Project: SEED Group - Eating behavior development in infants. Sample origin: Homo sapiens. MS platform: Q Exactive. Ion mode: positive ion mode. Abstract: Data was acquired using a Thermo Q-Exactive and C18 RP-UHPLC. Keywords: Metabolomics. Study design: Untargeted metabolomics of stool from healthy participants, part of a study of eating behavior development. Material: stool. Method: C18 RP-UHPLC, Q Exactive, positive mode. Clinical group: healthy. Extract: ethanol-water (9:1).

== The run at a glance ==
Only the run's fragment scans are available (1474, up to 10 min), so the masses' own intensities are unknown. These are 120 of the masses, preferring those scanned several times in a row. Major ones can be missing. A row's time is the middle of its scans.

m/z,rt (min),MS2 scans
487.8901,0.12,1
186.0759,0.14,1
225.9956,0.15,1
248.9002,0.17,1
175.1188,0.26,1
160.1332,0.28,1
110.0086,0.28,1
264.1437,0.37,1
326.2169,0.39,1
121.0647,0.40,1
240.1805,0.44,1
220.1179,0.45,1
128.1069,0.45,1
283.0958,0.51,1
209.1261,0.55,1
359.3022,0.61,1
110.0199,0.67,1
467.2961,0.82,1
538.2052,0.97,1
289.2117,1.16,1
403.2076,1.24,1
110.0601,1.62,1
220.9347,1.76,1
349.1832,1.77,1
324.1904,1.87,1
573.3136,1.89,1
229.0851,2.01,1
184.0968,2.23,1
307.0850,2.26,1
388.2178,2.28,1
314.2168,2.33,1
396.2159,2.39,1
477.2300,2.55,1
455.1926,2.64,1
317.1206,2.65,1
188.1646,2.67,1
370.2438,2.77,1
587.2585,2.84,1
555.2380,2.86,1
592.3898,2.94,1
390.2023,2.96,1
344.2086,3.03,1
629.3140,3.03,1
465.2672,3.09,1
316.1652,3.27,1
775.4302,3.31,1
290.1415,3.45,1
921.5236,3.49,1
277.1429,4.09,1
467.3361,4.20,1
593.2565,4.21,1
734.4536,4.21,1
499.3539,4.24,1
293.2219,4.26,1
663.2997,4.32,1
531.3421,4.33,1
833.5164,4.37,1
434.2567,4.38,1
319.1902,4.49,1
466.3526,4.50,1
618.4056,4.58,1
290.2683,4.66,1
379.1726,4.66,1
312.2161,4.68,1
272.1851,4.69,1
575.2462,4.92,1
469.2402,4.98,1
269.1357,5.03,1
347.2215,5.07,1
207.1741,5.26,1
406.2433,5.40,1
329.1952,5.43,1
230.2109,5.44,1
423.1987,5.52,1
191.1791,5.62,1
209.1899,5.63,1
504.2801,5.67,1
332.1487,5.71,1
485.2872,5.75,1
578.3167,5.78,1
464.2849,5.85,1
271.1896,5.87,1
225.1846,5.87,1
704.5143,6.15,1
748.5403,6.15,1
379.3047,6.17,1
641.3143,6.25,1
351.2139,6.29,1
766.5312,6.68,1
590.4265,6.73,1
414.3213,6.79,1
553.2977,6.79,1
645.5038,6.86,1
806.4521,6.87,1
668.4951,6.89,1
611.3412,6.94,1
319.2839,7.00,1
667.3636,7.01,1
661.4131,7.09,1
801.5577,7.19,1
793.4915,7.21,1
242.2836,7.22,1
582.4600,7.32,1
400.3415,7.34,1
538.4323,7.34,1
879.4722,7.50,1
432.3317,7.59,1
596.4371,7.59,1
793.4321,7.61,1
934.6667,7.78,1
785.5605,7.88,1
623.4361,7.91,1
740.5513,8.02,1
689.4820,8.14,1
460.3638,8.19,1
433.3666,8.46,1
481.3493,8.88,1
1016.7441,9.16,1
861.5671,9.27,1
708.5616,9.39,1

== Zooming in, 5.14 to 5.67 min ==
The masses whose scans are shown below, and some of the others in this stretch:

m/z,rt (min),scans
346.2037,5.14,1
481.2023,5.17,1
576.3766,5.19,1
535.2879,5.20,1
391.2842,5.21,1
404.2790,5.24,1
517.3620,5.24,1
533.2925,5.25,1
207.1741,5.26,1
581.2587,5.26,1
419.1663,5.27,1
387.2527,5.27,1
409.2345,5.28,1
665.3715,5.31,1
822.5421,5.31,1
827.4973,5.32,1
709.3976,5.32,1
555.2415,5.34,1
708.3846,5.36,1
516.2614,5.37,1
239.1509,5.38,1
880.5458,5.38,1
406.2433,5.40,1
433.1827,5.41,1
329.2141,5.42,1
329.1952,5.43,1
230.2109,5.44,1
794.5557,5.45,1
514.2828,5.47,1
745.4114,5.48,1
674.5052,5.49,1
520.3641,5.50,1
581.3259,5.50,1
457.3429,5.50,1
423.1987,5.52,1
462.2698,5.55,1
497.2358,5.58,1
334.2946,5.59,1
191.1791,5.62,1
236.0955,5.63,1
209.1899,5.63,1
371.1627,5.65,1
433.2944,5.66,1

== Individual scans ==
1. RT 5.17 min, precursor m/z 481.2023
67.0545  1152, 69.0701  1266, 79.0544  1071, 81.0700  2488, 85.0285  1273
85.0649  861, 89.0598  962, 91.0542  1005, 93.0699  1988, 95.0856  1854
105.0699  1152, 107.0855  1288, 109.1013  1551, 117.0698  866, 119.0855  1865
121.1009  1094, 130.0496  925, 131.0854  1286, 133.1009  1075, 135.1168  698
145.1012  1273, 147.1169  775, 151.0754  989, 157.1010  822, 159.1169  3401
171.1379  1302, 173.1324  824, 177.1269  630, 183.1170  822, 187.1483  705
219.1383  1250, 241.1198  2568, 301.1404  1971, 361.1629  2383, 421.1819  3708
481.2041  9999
Likely formula C22H34O10 ([M+Na]+, ion C22H34NaO10+). A better scan would help confirm this.

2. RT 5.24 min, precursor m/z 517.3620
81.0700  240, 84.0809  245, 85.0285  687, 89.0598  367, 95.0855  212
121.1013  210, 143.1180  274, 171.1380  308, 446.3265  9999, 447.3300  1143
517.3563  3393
Ranked ion formulas (unconfirmed): C30H49N2O5+, score 0.17. Fragments with one fitting formula: 85.0285 C4H5O2+.

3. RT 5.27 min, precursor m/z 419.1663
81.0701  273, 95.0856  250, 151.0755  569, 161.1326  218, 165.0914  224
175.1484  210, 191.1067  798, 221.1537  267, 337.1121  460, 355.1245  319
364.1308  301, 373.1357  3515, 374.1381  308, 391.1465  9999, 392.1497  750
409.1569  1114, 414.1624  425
Ranked ion formulas (unconfirmed): C17H27N2O10+, score 0.14.

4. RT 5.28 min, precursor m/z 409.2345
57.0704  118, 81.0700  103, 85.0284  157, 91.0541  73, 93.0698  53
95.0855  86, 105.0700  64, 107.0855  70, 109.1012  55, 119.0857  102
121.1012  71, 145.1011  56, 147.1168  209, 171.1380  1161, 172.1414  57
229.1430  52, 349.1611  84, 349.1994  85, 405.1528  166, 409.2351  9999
Tentatively Bufalin, CC12CCC(O)CC1CCC1C2CCC2(C)C(c3ccc(=O)oc3)CCC12O or a related isomer (C24H34O4, [M+Na]+).
Possible structures for C24H34O4 [M+Na]+ (probability): 0.25 Bufalin, CC12CCC(O)CC1CCC1C2CCC2(C)C(c3ccc(=O)oc3)CCC12O; 0.75 none of these

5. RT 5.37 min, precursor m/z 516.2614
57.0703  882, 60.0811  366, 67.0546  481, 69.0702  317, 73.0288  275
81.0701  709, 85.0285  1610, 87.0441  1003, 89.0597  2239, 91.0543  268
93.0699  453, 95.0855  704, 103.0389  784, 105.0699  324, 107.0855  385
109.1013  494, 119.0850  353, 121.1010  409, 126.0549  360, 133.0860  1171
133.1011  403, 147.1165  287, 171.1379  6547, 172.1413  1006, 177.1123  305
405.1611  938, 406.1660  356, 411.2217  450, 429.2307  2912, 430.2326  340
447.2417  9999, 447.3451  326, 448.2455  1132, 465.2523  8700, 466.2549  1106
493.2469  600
Ranked ion formulas (unconfirmed): C25H42NO8S+, score 0.81. Assuming C25H42NO8S+: fragments: 447.2417 C22H39O7S+, 429.2307 C22H37O6S+, 171.1379 C10H19O2+, 89.0597 C4H9O2+, 87.0441 C4H7O2+, 85.0285 C4H5O2+.

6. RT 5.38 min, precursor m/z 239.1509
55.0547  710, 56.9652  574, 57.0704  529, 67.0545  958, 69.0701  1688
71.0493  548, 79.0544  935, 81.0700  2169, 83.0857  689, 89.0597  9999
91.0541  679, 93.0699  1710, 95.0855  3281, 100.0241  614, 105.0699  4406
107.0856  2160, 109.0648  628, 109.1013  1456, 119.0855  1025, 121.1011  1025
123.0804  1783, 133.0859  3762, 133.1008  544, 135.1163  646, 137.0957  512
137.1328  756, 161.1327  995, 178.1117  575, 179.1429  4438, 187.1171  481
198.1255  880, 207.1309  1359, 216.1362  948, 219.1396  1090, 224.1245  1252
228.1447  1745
Fragments with one fitting formula: 107.0856 C8H11+, 105.0699 C8H9+, 95.0855 C7H11+, 89.0597 C4H9O2+, 81.0700 C6H9+.

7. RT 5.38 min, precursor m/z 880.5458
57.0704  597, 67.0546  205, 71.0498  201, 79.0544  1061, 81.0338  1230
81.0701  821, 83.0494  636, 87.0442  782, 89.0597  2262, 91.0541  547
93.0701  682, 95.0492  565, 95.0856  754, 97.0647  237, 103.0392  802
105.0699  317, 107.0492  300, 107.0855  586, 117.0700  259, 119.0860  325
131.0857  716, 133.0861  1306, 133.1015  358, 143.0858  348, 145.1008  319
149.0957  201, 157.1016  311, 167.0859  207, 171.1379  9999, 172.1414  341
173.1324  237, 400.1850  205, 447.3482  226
Ion formula probably C40H82NO19+.
Possible structures for C40H78O19 [M+NH4]+ (probability): 0.07 CCCCCCCC(=O)OCCOCCOCCOCCOCCOCCOCCOCCOCCOCCOCCOCCOCCOCCOCCOCC(=O)O (in silico); 0.03 CCCCC(CC)C(=O)OCCOCCOCCOCCOCCOCCOCCOCCOCCOCCOCCOCCOCCOCCOCCOCC(=O)O (in silico); 0.90 none of these

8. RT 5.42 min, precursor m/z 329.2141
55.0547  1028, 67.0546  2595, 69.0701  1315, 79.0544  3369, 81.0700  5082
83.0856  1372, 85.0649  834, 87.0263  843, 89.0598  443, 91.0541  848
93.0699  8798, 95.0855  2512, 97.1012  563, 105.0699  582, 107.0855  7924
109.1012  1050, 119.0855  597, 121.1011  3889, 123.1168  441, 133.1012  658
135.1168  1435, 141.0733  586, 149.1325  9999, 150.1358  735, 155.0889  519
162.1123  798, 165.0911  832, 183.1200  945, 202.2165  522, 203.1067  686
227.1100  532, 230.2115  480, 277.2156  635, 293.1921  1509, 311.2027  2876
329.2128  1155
Ranked ion formulas (unconfirmed): C18H33O3S+, score 0.71. Assuming C18H33O3S+: assigned ions: 149.1325 C11H17+, 107.0855 C8H11+, 93.0699 C7H9+, 81.0700 C6H9+. Mass differences fit H2O to 311.2027, 2 H2O to 293.1921.

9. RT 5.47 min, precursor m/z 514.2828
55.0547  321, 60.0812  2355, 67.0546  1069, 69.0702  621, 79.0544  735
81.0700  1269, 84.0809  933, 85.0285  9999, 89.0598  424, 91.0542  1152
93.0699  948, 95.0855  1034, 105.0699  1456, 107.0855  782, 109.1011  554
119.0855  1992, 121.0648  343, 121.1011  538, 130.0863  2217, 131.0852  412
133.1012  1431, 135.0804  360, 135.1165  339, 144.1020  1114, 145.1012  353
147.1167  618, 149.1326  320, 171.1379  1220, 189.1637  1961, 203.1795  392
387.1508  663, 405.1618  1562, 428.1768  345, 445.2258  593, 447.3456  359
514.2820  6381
Ranked ion formulas (unconfirmed): C26H44NO7S+, score 0.76. Assuming C26H44NO7S+: fragment formulas: 85.0285 C4H5O2+, 60.0812 C3H10N+.

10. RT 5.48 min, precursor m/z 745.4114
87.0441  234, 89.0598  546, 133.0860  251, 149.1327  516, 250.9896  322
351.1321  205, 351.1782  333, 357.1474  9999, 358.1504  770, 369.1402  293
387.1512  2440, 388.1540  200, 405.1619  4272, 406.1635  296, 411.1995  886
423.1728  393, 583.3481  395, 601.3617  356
Fragments with one fitting formula: 149.1327 C11H17+, 89.0598 C4H9O2+.

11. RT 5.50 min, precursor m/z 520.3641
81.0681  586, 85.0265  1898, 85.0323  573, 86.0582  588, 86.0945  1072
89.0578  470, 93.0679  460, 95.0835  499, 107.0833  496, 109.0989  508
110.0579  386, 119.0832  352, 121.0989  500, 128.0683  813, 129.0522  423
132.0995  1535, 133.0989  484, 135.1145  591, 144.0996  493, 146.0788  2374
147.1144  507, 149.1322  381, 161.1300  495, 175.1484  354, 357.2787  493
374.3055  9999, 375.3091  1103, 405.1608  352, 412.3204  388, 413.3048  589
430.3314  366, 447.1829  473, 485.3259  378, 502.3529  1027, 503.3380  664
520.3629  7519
Fragment formulas: 503.3380 C30H47O6+, 502.3529 C30H48NO5+, 413.3048 C27H41O3+, 374.3055 C24H40NO2+, 357.2787 C24H37O2+. Ion formula probably C30H50NO6+.

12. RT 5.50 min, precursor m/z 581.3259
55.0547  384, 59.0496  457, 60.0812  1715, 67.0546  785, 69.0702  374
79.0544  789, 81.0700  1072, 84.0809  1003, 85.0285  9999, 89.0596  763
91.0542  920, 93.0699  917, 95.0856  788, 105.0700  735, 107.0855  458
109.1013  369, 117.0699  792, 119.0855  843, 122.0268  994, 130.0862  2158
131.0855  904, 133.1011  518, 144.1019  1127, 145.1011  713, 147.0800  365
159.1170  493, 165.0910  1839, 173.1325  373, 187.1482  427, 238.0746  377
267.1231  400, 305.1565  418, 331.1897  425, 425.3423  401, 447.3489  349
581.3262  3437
Ranked ion formulas (unconfirmed): C26H49N2O12+, score 0.09. Fragments with one fitting formula: 144.1019 C7H14NO2+, 130.0862 C6H12NO2+, 85.0285 C4H5O2+, 81.0700 C6H9+, 60.0812 C3H10N+.

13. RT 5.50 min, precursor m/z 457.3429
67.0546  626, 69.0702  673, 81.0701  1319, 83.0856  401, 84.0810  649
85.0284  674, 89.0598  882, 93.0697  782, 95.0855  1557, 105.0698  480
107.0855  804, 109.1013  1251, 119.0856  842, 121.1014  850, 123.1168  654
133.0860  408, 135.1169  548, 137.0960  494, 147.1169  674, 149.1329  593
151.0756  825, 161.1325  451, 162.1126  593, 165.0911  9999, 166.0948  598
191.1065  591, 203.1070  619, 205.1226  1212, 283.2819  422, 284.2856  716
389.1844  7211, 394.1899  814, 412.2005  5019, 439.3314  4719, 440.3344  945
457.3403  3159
Likely formula C28H44N2O3 ([M+H]+, ion C28H45N2O3+). A better scan would help confirm this.

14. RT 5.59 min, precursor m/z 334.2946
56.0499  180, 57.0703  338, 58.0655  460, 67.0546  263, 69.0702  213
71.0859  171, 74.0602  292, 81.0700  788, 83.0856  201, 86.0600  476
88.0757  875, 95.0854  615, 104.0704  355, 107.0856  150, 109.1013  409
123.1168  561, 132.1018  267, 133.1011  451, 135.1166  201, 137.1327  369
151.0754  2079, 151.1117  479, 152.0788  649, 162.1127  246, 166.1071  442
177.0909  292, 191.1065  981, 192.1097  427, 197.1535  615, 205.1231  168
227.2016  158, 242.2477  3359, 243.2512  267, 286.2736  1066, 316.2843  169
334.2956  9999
Ion formula probably C18H40NO4+.

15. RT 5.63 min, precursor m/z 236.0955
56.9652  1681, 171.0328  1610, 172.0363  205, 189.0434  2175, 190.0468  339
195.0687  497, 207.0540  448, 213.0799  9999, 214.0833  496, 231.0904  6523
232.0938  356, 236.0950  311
Likely calcium adduct ion: CaC11H18NO2+.

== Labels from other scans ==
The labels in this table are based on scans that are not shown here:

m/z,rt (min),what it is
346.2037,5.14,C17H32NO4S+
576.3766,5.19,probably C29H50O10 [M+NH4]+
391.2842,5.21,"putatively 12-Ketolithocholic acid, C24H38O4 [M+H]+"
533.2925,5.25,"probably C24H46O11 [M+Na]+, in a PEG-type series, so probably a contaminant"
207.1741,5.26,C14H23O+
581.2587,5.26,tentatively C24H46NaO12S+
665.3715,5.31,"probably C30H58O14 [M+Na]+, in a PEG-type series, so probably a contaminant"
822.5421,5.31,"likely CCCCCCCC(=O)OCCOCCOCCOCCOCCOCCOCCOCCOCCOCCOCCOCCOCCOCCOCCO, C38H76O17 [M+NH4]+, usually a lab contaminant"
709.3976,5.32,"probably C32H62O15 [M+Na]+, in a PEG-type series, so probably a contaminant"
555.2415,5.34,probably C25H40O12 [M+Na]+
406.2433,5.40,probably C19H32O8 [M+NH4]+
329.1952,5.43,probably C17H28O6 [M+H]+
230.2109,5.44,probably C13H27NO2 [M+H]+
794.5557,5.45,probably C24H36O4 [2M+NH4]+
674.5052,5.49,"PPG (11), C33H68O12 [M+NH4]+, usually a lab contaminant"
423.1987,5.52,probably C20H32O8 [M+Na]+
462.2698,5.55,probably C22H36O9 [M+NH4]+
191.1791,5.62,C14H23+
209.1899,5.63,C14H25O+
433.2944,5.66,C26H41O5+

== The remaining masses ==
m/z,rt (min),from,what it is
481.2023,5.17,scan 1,probably C22H34O10 [M+Na]+
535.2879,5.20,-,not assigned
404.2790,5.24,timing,probably [M+NH4]+ of the molecule that gives 409.2345 (tentatively Bufalin or an isomer)
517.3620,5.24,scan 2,not assigned
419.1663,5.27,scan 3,not assigned
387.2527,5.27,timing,probably [M+H]+ of the molecule that gives 409.2345 (tentatively Bufalin or an isomer)
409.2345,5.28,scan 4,"tentatively Bufalin or an isomer, C24H34O4 [M+Na]+"
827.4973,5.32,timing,"probably [M+Na]+ of the molecule that gives 822.5421 (C38H76O17), usually a lab contaminant"
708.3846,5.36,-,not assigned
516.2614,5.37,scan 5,not assigned
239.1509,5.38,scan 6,not assigned
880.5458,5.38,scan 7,tentatively C40H82NO19+
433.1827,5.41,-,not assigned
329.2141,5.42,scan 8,not assigned
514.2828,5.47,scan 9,not assigned
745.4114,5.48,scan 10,not assigned
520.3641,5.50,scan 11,tentatively C30H50NO6+
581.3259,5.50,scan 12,not assigned
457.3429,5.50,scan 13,probably C28H44N2O3 [M+H]+
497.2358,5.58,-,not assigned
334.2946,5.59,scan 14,tentatively C18H40NO4+
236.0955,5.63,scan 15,probably a calcium adduct ion
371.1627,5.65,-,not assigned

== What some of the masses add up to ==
- At 5.28 min, 3 masses probably come from one molecule, tentatively Bufalin or an isomer (C24H34O4): 409.2345 [M+Na]+, 387.2527 [M+H]+ and 404.2790 [M+NH4]+.
- At 5.31 min, 2 masses probably come from one molecule, likely CCCCCCCC(=O)OCCOCCOCCOCCOCCOCCOCCOCCOCCOCCOCCOCCOCCOCCOCCO (C38H76O17), usually a lab contaminant: 822.5421 [M+NH4]+ and 827.4973 [M+Na]+.